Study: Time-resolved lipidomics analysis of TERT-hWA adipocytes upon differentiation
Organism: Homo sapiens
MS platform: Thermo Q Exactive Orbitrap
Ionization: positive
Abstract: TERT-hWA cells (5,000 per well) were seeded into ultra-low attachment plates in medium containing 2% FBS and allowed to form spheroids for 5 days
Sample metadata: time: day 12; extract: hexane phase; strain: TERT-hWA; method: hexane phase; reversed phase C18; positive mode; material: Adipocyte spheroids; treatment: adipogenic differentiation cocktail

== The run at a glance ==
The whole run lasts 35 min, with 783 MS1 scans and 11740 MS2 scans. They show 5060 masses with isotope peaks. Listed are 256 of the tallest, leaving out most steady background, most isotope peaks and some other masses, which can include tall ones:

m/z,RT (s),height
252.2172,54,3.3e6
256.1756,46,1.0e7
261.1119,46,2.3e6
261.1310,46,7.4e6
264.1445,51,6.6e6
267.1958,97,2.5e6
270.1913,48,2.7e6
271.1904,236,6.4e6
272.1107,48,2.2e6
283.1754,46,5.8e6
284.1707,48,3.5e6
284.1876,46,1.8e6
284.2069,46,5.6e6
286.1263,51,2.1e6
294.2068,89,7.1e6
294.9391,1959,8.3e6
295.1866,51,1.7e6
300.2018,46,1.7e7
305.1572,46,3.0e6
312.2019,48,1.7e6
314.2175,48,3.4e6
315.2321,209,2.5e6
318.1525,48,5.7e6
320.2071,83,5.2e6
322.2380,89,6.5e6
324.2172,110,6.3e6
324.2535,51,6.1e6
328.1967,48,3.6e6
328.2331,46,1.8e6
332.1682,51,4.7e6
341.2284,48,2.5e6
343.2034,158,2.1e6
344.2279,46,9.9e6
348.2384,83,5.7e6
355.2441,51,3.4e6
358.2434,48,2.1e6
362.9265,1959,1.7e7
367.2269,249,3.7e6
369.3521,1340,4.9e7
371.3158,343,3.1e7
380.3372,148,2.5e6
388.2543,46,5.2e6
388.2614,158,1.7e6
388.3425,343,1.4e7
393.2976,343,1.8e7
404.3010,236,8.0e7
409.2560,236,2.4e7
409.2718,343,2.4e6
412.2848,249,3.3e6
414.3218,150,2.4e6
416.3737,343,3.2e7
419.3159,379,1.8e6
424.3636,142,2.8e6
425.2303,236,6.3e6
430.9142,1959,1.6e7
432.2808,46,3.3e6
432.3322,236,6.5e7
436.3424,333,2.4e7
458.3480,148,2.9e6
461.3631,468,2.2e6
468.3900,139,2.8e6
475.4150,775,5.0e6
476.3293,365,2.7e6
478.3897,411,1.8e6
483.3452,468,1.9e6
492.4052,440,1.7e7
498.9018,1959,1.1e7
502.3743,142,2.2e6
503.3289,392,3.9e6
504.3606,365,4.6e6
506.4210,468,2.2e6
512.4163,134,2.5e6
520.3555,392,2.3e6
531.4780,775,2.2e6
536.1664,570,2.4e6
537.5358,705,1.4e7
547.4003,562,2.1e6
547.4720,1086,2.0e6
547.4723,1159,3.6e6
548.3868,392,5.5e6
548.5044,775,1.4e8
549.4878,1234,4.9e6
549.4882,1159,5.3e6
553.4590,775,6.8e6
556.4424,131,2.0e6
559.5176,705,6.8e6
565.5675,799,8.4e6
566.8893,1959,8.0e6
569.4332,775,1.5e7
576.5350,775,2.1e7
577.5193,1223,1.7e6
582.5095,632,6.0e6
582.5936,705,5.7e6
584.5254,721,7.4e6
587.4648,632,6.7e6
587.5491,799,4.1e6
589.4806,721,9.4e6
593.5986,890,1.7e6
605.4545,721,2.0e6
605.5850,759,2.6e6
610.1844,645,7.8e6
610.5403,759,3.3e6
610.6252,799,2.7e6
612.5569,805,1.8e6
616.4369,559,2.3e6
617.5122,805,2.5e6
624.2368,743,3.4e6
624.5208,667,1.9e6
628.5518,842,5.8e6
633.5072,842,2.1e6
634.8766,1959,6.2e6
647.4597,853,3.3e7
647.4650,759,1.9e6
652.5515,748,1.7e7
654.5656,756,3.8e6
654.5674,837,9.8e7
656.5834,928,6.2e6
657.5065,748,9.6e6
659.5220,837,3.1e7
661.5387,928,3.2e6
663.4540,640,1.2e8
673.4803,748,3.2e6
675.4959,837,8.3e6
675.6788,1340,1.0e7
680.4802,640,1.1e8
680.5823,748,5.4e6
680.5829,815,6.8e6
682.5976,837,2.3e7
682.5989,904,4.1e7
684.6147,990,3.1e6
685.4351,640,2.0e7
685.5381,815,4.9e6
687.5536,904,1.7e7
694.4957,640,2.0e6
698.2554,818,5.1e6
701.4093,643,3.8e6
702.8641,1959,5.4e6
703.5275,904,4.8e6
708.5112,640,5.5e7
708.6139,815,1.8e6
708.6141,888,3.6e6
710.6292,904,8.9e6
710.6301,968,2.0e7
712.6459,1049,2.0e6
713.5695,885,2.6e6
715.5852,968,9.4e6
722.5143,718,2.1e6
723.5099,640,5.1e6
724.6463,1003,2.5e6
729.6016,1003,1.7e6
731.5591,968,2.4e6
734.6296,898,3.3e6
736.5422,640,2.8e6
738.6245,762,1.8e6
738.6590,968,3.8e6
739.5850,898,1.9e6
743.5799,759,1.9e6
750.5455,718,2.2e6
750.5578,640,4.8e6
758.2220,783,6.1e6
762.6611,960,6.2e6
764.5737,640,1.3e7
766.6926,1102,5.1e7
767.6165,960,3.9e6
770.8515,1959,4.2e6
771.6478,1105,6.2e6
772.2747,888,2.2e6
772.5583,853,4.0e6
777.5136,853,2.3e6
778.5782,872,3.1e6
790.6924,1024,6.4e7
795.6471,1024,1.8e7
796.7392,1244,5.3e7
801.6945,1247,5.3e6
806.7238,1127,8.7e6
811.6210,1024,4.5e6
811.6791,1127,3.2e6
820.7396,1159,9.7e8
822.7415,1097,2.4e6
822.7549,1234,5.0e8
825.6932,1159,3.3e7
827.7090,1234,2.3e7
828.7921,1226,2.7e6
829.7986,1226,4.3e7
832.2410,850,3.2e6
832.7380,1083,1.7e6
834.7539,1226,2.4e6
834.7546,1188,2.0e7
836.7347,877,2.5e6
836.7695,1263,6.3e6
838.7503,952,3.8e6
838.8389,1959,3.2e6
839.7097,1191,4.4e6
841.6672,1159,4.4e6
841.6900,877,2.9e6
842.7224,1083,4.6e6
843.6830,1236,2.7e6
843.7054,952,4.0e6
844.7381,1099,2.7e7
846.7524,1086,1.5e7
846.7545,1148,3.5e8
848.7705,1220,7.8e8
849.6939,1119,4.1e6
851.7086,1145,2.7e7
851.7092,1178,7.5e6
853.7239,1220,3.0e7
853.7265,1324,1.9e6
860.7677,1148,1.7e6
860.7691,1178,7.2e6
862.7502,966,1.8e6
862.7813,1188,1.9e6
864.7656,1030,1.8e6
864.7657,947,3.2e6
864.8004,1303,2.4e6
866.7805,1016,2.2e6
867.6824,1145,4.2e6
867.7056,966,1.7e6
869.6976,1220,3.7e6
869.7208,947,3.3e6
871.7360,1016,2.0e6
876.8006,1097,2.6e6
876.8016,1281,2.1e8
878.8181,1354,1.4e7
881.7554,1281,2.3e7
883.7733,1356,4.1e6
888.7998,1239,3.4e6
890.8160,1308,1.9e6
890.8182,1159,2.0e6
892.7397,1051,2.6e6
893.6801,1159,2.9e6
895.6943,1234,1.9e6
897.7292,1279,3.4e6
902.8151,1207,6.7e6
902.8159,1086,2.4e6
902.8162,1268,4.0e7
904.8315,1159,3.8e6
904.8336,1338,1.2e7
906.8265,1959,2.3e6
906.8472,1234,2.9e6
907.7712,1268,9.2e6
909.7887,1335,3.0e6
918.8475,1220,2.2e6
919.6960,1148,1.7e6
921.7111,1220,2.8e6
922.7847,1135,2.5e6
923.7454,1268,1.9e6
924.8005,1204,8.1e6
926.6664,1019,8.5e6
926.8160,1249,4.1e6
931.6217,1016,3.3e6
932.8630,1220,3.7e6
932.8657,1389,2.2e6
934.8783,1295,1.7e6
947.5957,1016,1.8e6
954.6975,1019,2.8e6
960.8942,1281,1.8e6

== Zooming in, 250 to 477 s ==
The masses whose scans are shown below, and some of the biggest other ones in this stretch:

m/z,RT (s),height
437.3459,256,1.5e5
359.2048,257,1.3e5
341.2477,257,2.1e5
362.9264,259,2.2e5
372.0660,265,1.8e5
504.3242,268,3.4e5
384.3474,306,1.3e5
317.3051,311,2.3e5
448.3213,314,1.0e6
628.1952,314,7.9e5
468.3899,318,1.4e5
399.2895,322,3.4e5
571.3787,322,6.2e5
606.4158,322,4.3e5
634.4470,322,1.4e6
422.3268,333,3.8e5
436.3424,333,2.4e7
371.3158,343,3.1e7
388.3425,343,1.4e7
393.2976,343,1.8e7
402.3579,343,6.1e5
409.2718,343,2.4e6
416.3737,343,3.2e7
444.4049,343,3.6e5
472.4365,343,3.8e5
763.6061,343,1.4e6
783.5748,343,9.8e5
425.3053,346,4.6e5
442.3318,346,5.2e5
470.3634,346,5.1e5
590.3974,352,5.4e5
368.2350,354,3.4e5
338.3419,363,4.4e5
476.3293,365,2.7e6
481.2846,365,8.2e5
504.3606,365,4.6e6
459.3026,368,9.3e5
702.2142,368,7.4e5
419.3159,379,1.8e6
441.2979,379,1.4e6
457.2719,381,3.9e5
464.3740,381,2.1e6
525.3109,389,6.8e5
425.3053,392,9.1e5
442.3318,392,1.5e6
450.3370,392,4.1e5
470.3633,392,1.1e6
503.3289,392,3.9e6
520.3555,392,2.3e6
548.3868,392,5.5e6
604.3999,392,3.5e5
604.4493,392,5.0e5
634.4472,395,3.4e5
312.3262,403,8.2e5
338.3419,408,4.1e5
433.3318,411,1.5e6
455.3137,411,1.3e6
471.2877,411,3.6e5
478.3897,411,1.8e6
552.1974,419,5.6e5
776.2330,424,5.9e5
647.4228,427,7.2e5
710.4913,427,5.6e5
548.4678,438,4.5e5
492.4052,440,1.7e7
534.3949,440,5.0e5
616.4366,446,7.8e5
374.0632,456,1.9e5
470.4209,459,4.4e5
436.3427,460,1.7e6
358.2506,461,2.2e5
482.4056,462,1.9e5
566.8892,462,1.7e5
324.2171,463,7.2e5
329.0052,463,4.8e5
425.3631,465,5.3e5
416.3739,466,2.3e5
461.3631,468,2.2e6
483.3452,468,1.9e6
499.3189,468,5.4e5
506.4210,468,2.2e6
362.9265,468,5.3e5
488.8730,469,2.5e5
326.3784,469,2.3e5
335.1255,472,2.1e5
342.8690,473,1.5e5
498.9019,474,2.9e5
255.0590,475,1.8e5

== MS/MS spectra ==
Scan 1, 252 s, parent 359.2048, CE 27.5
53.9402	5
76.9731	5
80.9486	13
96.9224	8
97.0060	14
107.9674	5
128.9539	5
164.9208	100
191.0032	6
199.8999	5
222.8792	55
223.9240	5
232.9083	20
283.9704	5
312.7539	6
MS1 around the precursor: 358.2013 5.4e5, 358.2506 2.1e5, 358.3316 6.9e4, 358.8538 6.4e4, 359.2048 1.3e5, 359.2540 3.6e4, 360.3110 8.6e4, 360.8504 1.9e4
Ion formula probably C21H28NO4+. What was isolated is the M+1 isotope of that ion. The spectrum may be mixed.

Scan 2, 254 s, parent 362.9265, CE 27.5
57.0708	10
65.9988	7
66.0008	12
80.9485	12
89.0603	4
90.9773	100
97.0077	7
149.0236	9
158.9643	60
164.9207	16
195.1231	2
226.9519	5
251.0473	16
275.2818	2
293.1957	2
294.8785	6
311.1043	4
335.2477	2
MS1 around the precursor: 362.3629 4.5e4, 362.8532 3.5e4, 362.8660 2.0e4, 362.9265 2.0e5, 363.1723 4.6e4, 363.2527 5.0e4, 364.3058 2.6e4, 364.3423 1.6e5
Likely salt cluster ion. (p = 0.94)

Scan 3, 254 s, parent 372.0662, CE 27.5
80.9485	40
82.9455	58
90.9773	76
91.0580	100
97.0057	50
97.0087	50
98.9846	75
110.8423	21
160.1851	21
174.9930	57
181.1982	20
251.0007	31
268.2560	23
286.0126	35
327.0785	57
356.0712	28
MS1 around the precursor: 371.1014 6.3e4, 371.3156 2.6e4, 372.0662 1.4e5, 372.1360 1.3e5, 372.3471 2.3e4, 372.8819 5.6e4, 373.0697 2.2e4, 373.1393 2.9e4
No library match. Ranked ion formulas (unconfirmed): C15H19NO6PS+ 0.14. The spectrum may be mixed.

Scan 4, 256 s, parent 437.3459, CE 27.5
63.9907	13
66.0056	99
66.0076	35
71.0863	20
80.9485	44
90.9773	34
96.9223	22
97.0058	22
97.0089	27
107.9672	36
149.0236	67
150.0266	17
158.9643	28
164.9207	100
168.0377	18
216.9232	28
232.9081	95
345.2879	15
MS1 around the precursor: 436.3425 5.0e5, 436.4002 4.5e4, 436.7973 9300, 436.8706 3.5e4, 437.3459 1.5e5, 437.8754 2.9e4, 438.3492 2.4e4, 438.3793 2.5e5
The ion is C26H46NO4+. What was isolated is the M+1 isotope of that ion.

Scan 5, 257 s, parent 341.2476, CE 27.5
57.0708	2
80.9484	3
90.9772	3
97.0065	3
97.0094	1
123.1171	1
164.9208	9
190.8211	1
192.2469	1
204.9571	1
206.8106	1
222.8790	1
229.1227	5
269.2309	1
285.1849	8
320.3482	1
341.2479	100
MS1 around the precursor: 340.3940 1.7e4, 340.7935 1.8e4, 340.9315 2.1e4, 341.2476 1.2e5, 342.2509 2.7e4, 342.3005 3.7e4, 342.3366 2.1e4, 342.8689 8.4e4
Ion formula probably C23H33O2+.

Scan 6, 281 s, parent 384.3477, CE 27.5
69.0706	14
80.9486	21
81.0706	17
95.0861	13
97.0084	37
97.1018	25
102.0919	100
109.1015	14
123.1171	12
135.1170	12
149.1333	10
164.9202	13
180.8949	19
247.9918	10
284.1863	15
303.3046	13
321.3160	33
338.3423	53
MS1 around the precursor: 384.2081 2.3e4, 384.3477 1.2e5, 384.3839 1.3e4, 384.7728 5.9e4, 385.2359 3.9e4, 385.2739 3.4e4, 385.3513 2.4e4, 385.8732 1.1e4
The ion is C23H46NO3+. (p = 0.99).
Assigned peaks: m/z 338.3423 C22H44NO+ loss of CH2O2; m/z 321.3160 C22H41O+ loss of CH5NO2; m/z 149.1333 C11H17+; m/z 135.1170 C10H15+; m/z 123.1171 C9H15+; m/z 109.1015 C8H13+; m/z 102.0919 C5H12NO+; m/z 97.1018 C7H13+; m/z 95.0861 C7H11+; m/z 81.0706 C6H9+; m/z 69.0706 C5H9+

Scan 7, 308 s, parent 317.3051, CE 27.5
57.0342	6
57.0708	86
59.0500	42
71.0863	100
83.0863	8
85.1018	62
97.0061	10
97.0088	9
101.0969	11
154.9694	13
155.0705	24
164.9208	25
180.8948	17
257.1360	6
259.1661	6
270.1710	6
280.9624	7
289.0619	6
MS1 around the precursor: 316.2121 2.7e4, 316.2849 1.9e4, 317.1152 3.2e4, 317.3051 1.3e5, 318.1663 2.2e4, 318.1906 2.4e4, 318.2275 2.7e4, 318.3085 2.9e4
Likely formula C19H40O3 ([M+H]+, ion C19H41O3+). (p = 0.96). Class: Organooxygen compounds.
Assigned peaks: m/z 101.0969 C6H13O+; m/z 85.1018 C6H13+; m/z 83.0863 C6H11+; m/z 71.0863 C5H11+; m/z 59.0500 C3H7O+; m/z 57.0708 C4H9+; m/z 57.0342 C3H5O+

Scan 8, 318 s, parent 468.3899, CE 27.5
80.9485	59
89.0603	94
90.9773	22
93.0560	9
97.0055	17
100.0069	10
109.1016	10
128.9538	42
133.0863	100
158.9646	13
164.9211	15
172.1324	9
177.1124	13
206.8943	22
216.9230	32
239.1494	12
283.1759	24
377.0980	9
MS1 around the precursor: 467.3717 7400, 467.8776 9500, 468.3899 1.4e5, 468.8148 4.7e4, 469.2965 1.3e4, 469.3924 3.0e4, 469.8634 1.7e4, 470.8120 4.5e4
Likely formula C24H50O7 ([M+NH4]+, ion C24H54NO7+). (p = 0.78). Class: Organooxygen compounds.
Assigned peaks: m/z 283.1759 C12H27O7+ loss of C12H27N; m/z 239.1494 C10H23O6+; m/z 109.1016 C8H13+; m/z 93.0560 C3H9O3+
Ranked candidates for C24H50O7 [M+NH4]+: Hexaethylene glycol monododecyl ether, CCCCCCCCCCCCOCCOCCOCCOCCOCCOCCO 19%; something else 81%

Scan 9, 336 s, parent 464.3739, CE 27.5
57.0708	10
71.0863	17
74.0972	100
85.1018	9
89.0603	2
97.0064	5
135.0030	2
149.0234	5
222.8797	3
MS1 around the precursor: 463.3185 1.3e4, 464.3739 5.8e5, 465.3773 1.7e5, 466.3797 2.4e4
Ion formula probably C28H50NO4+. (p = 0.81).
Assigned peaks: m/z 149.0234 C8H5O3+; m/z 85.1018 C6H13+; m/z 71.0863 C5H11+; m/z 57.0708 C4H9+

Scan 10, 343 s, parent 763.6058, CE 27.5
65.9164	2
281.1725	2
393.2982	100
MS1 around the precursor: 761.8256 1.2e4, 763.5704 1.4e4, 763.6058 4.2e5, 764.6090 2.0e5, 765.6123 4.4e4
The ion is C44H84NaO8+. (p = 0.98). Class: Fatty Acyls.
Assigned peaks: m/z 393.2982 C22H42NaO4+

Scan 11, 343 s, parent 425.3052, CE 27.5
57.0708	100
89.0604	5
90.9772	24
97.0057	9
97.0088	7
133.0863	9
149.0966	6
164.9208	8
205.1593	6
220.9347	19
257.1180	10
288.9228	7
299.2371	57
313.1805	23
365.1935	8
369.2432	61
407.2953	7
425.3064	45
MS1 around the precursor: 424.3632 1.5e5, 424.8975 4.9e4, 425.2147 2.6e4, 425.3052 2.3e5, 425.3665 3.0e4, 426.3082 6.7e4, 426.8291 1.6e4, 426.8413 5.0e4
Ion formula probably C28H41O3+. (p = 0.89).
Assigned peaks: m/z 425.3064 C28H41O3+ precursor; m/z 407.2953 C28H39O2+ loss of H2O; m/z 369.2432 C24H33O3+ loss of C4H8; m/z 313.1805 C20H25O3+ loss of C8H16; m/z 299.2371 C21H31O+ loss of C7H10O2; m/z 257.1180 C16H17O3+ loss of C12H24; m/z 205.1593 C14H21O+; m/z 149.0966 C10H13O+; m/z 57.0708 C4H9+

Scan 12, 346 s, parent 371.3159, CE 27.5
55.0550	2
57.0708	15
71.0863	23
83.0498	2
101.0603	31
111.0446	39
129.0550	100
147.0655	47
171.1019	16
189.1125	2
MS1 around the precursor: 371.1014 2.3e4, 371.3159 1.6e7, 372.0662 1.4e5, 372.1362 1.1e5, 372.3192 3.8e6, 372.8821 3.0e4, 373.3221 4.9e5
Putatively Di(2-ethylhexyl) adipate (C22H42O4, [M+H]+): CCCCC(CC)COC(=O)CCCCC(=O)OCC(CC)CCCC. (Lipids and lipid-like molecules / Fatty Acyls).
Assigned peaks: m/z 147.0655 C6H11O4+; m/z 129.0550 C6H9O3+; m/z 111.0446 C6H7O2+; m/z 101.0603 C5H9O2+; m/z 83.0498 C5H7O+; m/z 71.0863 C5H11+; m/z 57.0708 C4H9+ (*CCCC); m/z 55.0550 C4H7+

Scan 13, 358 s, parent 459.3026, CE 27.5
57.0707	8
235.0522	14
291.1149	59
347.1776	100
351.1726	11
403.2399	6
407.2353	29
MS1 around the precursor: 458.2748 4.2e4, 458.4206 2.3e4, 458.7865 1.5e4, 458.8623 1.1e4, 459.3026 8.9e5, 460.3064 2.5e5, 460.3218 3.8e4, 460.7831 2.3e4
Tentatively bis(2,4-ditert-butylphenyl) hydrogen phosphite, CC(C)(C)c1ccc(OP(O)Oc2ccc(C(C)(C)C)cc2C(C)(C)C)c(C(C)(C)C)c1 (C28H43O3P, [M+H]+). (p = 0.60). Class: Benzene and substituted derivatives.
Assigned peaks: m/z 403.2399 C24H36O3P+ loss of C4H8; m/z 347.1776 C20H28O3P+ loss of C8H16; m/z 291.1149 C16H20O3P+ loss of C12H24; m/z 235.0522 C12H12O3P+; m/z 57.0707 C4H9+
Ranked candidates for C28H43O3P [M+H]+: bis(2,4-ditert-butylphenyl) hydrogen phosphite, CC(C)(C)c1ccc(OP(O)Oc2ccc(C(C)(C)C)cc2C(C)(C)C)c(C(C)(C)C)c1 60%; something else 40%

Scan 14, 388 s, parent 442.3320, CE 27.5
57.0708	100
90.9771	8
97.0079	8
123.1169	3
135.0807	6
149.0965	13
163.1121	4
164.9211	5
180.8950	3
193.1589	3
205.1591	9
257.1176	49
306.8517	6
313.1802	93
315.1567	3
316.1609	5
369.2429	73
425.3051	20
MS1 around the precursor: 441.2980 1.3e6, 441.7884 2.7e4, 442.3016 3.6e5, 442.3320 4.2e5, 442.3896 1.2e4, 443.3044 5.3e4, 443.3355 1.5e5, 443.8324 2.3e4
The ion is C28H44NO3+. (p = 0.98).
Assigned peaks: m/z 369.2429 C24H33O3+ loss of C4H11N; m/z 313.1802 C20H25O3+ loss of C8H19N; m/z 257.1176 C16H17O3+ loss of C12H27N; m/z 205.1591 C14H21O+; m/z 149.0965 C10H13O+; m/z 135.0807 C9H11O+; m/z 57.0708 C4H9+

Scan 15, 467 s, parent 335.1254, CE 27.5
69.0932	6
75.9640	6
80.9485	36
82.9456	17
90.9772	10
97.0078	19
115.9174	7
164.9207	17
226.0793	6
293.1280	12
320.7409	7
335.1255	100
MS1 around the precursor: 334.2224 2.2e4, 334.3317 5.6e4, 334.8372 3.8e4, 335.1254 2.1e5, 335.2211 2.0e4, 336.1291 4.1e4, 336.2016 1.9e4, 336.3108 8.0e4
The ion is C19H20NaO4+. This ion alone may not settle the call. Much of the strong signal is not assigned to this ion.

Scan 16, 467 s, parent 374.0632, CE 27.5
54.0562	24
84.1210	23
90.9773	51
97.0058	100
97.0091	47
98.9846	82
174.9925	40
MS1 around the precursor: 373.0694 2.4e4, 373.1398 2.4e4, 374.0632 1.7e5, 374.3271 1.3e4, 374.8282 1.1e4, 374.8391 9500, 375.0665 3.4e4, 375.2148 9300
Likely inorganic or metal-containing ion. A better scan would help confirm this. (p = 0.78)

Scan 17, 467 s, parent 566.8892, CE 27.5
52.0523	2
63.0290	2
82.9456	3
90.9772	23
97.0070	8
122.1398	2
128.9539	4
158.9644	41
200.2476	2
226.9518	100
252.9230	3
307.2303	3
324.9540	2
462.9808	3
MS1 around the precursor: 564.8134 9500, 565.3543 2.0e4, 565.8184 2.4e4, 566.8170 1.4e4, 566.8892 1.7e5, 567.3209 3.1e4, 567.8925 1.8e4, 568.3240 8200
Likely salt cluster ion. (p = 0.80)

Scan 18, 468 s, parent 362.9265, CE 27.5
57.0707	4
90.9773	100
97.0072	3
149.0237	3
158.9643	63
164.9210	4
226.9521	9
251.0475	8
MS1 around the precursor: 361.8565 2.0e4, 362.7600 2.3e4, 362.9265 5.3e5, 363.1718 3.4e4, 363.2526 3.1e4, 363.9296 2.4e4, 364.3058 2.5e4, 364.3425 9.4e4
Likely salt cluster ion. (p = 0.94)

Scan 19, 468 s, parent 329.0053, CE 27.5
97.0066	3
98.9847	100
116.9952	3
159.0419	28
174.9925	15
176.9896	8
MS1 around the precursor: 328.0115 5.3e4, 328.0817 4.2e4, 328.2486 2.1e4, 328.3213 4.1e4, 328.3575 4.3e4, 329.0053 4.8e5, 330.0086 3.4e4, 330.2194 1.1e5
Ion formula probably C9H19Cl3O4P+. What was isolated is the M+2 isotope of that ion.

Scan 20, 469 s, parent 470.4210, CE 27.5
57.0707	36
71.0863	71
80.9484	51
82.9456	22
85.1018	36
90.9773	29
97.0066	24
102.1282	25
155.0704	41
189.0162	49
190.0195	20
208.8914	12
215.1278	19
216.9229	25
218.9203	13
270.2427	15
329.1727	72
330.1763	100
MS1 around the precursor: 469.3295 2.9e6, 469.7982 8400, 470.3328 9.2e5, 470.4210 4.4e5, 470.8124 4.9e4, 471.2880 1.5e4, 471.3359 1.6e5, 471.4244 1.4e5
Ion formula probably C28H56NO4+. A better scan would help confirm this. The spectrum may be mixed.

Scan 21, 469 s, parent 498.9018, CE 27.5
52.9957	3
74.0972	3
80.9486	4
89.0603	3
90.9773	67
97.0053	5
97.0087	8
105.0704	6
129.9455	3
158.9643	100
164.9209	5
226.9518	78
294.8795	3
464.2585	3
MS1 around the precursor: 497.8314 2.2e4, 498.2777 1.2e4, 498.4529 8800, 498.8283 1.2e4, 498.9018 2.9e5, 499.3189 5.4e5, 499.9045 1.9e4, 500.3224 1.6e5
Likely salt cluster ion. (p = 0.96) The spectrum may be mixed.

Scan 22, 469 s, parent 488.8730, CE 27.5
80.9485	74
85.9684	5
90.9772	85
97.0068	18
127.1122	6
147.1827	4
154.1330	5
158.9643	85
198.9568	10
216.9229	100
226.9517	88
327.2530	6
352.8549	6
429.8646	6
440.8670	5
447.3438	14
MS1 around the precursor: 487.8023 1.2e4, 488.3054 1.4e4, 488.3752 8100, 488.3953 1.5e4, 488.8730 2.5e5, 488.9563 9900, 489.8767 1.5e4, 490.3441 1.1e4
Likely inorganic or metal-containing ion. (p = 0.80)

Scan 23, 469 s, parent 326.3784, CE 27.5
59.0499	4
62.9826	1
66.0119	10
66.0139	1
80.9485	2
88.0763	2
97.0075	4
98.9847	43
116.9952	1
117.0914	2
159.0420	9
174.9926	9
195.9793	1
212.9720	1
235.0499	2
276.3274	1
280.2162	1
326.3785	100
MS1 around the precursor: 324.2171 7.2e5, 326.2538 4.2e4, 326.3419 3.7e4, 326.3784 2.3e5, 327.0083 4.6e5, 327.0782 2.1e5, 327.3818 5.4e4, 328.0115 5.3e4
Ion formula probably C22H48N+. The call may need more than this one scan.

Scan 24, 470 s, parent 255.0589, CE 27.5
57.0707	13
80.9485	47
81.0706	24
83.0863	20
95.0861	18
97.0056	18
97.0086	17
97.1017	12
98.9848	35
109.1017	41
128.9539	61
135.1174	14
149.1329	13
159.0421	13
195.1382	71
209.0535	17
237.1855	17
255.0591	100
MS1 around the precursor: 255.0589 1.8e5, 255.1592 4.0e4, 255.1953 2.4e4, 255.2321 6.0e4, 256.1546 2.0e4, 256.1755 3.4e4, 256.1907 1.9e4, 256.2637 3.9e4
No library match. No formula scored well. Mass differences fit CH2O2 to 209.0535.

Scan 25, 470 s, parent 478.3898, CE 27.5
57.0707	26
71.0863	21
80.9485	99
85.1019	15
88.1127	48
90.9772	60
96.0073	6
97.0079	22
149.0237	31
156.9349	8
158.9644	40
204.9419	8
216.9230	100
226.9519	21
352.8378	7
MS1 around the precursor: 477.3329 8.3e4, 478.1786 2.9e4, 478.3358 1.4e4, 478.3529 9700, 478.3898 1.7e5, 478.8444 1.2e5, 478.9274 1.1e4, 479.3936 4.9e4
Ion formula probably C29H52NO4+. A better scan would help confirm this. Much of the strong signal is not assigned to this ion. The spectrum may be mixed.

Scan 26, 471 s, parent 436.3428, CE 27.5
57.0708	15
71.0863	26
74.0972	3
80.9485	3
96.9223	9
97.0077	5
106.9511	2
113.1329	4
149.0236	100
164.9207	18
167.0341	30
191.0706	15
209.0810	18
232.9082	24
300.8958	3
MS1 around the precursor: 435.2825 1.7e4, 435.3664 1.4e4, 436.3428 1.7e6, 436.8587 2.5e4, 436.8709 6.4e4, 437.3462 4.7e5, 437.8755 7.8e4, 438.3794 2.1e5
Tentatively Diisononyl phthalate, CC(C)CCCCCCOC(=O)c1ccccc1C(=O)OCCCCCCC(C)C or a related isomer (C26H42O4, [M+NH4]+). (p = 0.68). Class: Benzene and substituted derivatives.
Assigned peaks: m/z 209.0810 C11H13O4+; m/z 191.0706 C11H11O3+; m/z 167.0341 C8H7O4+; m/z 149.0236 C8H5O3+; m/z 71.0863 C5H11+; m/z 57.0708 C4H9+
Ranked candidates for C26H42O4 [M+NH4]+: Diisononyl phthalate, CC(C)CCCCCCOC(=O)c1ccccc1C(=O)OCCCCCCC(C)C 27%; 3-O-pentadecyl 1-O-propyl benzene-1,3-dicarboxylate, CCCCCCCCCCCCCCCOC(=O)c1cccc(C(=O)OCCC)c1 3%; Dinonyl phthalate, CCCCCCCCCOC(=O)c1ccccc1C(=O)OCCCCCCCCC 3%; Octyl decyl phthalate, CCCCCCCCCCOC(=O)c1ccccc1C(=O)OCCCCCCCC 3%; something else 64%

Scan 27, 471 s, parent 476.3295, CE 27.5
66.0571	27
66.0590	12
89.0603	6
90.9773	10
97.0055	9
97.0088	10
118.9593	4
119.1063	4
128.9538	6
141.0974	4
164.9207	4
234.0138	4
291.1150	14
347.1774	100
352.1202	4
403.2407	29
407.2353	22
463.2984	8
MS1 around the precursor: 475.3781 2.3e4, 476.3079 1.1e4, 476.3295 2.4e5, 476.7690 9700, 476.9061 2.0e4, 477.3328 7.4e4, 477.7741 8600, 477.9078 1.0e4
This mass peaks at the same time as that of scan 13, and the two masses fit one molecule, C28H43O3P, as [M+H]+ there and [M+NH4]+ here. Without that clue: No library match. Ranked ion formulas (unconfirmed): C28H47NO3P+ 0.09. Small ions: 89.0603 C4H9O2+.

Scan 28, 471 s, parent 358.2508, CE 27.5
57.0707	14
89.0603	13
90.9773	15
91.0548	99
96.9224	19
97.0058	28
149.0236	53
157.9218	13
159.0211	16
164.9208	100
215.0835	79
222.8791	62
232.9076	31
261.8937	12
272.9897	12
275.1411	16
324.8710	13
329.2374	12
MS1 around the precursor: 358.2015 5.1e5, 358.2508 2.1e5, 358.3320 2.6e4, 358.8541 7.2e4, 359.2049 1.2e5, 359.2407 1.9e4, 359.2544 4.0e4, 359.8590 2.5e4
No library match. No formula scored well. Small ions: 91.0548 C7H7+, 89.0603 C4H9O2+, 57.0707 C4H9+. Possible markers: 91.0548 (benzyl or tropylium). The spectrum may be mixed.

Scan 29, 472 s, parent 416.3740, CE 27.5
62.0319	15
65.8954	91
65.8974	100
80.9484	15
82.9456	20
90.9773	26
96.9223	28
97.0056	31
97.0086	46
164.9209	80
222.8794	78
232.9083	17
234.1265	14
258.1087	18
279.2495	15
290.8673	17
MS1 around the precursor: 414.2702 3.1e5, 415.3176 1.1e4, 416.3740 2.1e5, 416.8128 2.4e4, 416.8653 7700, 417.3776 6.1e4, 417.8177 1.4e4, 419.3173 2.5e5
Ion formula probably C24H50NO4+. A better scan would help confirm this. Much of the strong signal is not assigned to this ion.

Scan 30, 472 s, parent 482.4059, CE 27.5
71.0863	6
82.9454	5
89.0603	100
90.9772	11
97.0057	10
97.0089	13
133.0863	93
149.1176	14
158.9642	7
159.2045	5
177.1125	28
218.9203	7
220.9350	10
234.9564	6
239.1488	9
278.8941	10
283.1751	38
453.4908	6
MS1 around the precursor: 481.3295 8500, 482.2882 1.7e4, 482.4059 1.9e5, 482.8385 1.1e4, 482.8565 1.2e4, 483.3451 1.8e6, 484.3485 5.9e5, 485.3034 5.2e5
Likely formula C25H52O7 ([M+NH4]+, ion C25H56NO7+). (p = 0.88). Class: Organooxygen compounds.
Assigned peaks: m/z 149.1176 C7H17O3+; m/z 71.0863 C5H11+
Ranked candidates for C25H52O7 [M+NH4]+: CCCCCCCCCCCCCOCCOCCOCCOCCOCCOCCO 27%; CCCCCCCCCCCC(C)OCCOCCOCCOCCOCCOCCO (in silico) 8%; something else 65%

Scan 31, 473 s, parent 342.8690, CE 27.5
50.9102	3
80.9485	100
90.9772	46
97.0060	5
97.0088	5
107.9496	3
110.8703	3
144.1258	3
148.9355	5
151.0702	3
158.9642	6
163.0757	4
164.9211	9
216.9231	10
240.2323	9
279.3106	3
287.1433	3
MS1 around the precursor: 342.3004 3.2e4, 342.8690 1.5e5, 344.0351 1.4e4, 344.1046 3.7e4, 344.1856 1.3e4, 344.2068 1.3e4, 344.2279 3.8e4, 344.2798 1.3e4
Likely inorganic or metal-containing ion. (p = 0.80)

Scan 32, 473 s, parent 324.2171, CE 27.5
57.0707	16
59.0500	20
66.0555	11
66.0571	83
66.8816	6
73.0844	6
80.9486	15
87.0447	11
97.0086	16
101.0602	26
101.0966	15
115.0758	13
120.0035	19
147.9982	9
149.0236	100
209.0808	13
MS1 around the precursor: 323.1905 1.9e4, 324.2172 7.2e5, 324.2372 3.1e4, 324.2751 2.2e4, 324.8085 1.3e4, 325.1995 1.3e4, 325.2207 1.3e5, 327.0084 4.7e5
Ion formula probably C18H30NO4+. (p = 0.84). Class: Benzene and substituted derivatives.
Assigned peaks: m/z 149.0236 C8H5O3+; m/z 115.0758 C6H11O2+; m/z 101.0966 C6H13O+; m/z 101.0602 C5H9O2+; m/z 87.0447 C4H7O2+; m/z 59.0500 C3H7O+; m/z 57.0707 C4H9+
Ranked candidates for C18H26O4 [M+NH4]+: 4-O-heptyl 1-O-propyl benzene-1,4-dicarboxylate, CCCCCCCOC(=O)c1ccc(C(=O)OCCC)cc1 7%; CCCOC(=O)c1ccccc1C(=O)OC(C(C)C)C(C)C 4%; something else 89%

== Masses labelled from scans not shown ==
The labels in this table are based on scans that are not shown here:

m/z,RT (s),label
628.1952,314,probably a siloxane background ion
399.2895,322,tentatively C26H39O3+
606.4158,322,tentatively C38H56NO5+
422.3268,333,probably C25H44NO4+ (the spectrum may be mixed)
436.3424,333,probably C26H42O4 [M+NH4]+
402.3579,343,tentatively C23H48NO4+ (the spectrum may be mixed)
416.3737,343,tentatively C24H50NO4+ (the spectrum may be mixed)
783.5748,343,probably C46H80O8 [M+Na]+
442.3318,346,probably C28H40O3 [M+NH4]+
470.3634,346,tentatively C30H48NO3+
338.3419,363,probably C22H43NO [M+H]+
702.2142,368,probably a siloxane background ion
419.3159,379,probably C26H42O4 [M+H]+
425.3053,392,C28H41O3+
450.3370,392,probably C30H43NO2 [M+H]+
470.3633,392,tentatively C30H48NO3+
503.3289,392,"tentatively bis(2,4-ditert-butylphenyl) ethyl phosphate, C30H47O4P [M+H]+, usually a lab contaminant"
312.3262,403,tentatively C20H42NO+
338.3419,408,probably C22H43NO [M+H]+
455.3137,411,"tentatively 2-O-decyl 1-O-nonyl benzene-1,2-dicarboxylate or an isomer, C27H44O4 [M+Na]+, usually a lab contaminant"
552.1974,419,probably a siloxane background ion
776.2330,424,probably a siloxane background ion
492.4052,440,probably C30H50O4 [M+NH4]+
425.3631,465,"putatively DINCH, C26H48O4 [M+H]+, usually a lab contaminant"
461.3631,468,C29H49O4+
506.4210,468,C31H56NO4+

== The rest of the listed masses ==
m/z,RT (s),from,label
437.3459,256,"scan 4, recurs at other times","perhaps an isotope peak of C26H46NO4+ (perhaps background, or a peak's tail)"
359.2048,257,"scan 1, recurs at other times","perhaps an isotope peak of C21H28NO4+ (perhaps background, or a peak's tail)"
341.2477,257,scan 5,tentatively C23H33O2+
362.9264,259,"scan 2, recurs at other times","probably a salt cluster ion (perhaps background, or a peak's tail)"
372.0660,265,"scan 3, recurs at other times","unassigned (perhaps background, or a peak's tail)"
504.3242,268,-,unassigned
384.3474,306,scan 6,C23H46NO3+
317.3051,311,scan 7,probably C19H40O3 [M+H]+
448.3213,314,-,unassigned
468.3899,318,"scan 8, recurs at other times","probably C24H50O7 [M+NH4]+ (perhaps background, or a peak's tail)"
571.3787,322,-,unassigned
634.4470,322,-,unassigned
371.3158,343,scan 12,"putatively Di(2-ethylhexyl) adipate, C22H42O4 [M+H]+, usually a lab contaminant"
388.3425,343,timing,"probably [M+NH4]+ of the molecule that gives 371.3158 (putatively Di(2-ethylhexyl) adipate), usually a lab contaminant"
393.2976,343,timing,"probably [M+Na]+ of the molecule that gives 371.3158 (putatively Di(2-ethylhexyl) adipate), usually a lab contaminant"
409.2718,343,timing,"probably [M+K]+ of the molecule that gives 371.3158 (putatively Di(2-ethylhexyl) adipate), usually a lab contaminant"
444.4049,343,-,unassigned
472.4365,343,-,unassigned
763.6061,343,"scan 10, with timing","probably [2M+Na]+ of the molecule that gives 371.3158 (putatively Di(2-ethylhexyl) adipate), usually a lab contaminant"
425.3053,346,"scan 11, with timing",probably [M+H]+ of the molecule that gives 442.3318 (C28H40O3)
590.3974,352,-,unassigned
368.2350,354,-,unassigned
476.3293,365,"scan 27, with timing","probably [M+NH4]+ of the molecule that gives 459.3026 (C28H43O3P), usually a lab contaminant"
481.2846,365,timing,"probably [M+Na]+ of the molecule that gives 459.3026 (C28H43O3P), usually a lab contaminant"
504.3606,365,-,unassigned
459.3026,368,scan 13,"tentatively bis(2,4-ditert-butylphenyl) hydrogen phosphite, C28H43O3P [M+H]+, usually a lab contaminant"
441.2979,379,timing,probably [M+Na]+ of the molecule that gives 419.3159 (C26H42O4)
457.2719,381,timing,probably [M+K]+ of the molecule that gives 419.3159 (C26H42O4)
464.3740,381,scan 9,tentatively C28H50NO4+
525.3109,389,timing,"probably [M+Na]+ of the molecule that gives 503.3289 (tentatively bis(2,4-ditert-butylphenyl) ethyl phosphate), usually a lab contaminant"
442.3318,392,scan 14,C28H44NO3+
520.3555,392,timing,"probably [M+NH4]+ of the molecule that gives 503.3289 (tentatively bis(2,4-ditert-butylphenyl) ethyl phosphate), usually a lab contaminant"
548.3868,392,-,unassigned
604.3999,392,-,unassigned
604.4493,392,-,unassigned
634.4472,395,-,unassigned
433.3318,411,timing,"probably [M+H]+ of the molecule that gives 455.3137 (C27H44O4), usually a lab contaminant"
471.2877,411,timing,"probably [M+K]+ of the molecule that gives 455.3137 (C27H44O4), usually a lab contaminant"
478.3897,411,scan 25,tentatively C29H52NO4+ (the spectrum may be mixed)
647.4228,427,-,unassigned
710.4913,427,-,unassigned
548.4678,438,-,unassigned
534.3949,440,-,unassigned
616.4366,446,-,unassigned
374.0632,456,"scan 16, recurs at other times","probably an inorganic or metal-containing ion (perhaps background, or a peak's tail)"
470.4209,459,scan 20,tentatively C28H56NO4+ (the spectrum may be mixed)
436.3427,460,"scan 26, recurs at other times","tentatively Diisononyl phthalate or an isomer, C26H42O4 [M+NH4]+, usually a lab contaminant (perhaps background, or a peak's tail)"
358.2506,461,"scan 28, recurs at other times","unassigned (perhaps background, or a peak's tail)"
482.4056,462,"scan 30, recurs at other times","probably C25H52O7 [M+NH4]+ (perhaps background, or a peak's tail)"
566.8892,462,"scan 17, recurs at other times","probably a salt cluster ion (perhaps background, or a peak's tail)"
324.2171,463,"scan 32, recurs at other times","tentatively C18H30NO4+ (perhaps background, or a peak's tail)"
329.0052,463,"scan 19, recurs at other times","perhaps an isotope peak of C9H19Cl3O4P+ (perhaps background, or a peak's tail)"
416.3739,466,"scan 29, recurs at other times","tentatively C24H50NO4+ (the spectrum may be mixed) (perhaps background, or a peak's tail)"
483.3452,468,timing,probably [M+Na]+ of the molecule that gives 461.3631 (C29H48O4)
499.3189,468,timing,probably [M+K]+ of the molecule that gives 461.3631 (C29H48O4)
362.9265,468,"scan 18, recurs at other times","probably a salt cluster ion (perhaps background, or a peak's tail)"
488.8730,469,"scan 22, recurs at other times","probably an inorganic or metal-containing ion (perhaps background, or a peak's tail)"
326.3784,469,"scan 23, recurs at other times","tentatively C22H48N+ (perhaps background, or a peak's tail)"
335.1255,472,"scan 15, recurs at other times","probably C19H20NaO4+ (the spectrum may be mixed) (perhaps background, or a peak's tail)"
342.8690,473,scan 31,probably an inorganic or metal-containing ion
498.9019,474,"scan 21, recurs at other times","probably a salt cluster ion (perhaps background, or a peak's tail)"
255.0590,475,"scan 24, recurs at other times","unassigned (perhaps background, or a peak's tail)"

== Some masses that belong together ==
- At 343 s, 5 masses probably come from one molecule, putatively Di(2-ethylhexyl) adipate (C22H42O4), usually a lab contaminant: 371.3158 [M+H]+, 393.2976 [M+Na]+, 388.3425 [M+NH4]+, 409.2718 [M+K]+ and 763.6061 [2M+Na]+.
- At 346 s, 2 masses probably come from one molecule, C28H40O3: 442.3318 [M+NH4]+ and 425.3053 [M+H]+.
- At 368 s, 3 masses probably come from one molecule, tentatively bis(2,4-ditert-butylphenyl) hydrogen phosphite (C28H43O3P), usually a lab contaminant: 459.3026 [M+H]+, 481.2846 [M+Na]+ and 476.3293 [M+NH4]+.
- At 379 s, 3 masses probably come from one molecule, C26H42O4: 419.3159 [M+H]+, 441.2979 [M+Na]+ and 457.2719 [M+K]+.
- At 392 s, 3 masses probably come from one molecule, tentatively bis(2,4-ditert-butylphenyl) ethyl phosphate (C30H47O4P), usually a lab contaminant: 503.3289 [M+H]+, 525.3109 [M+Na]+ and 520.3555 [M+NH4]+.
- At 411 s, 3 masses probably come from one molecule, tentatively 2-O-decyl 1-O-nonyl benzene-1,2-dicarboxylate or an isomer (C27H44O4), usually a lab contaminant: 455.3137 [M+Na]+, 433.3318 [M+H]+ and 471.2877 [M+K]+.
- At 468 s, 3 masses probably come from one molecule, C29H48O4: 461.3631 [M+H]+, 483.3452 [M+Na]+ and 499.3189 [M+K]+.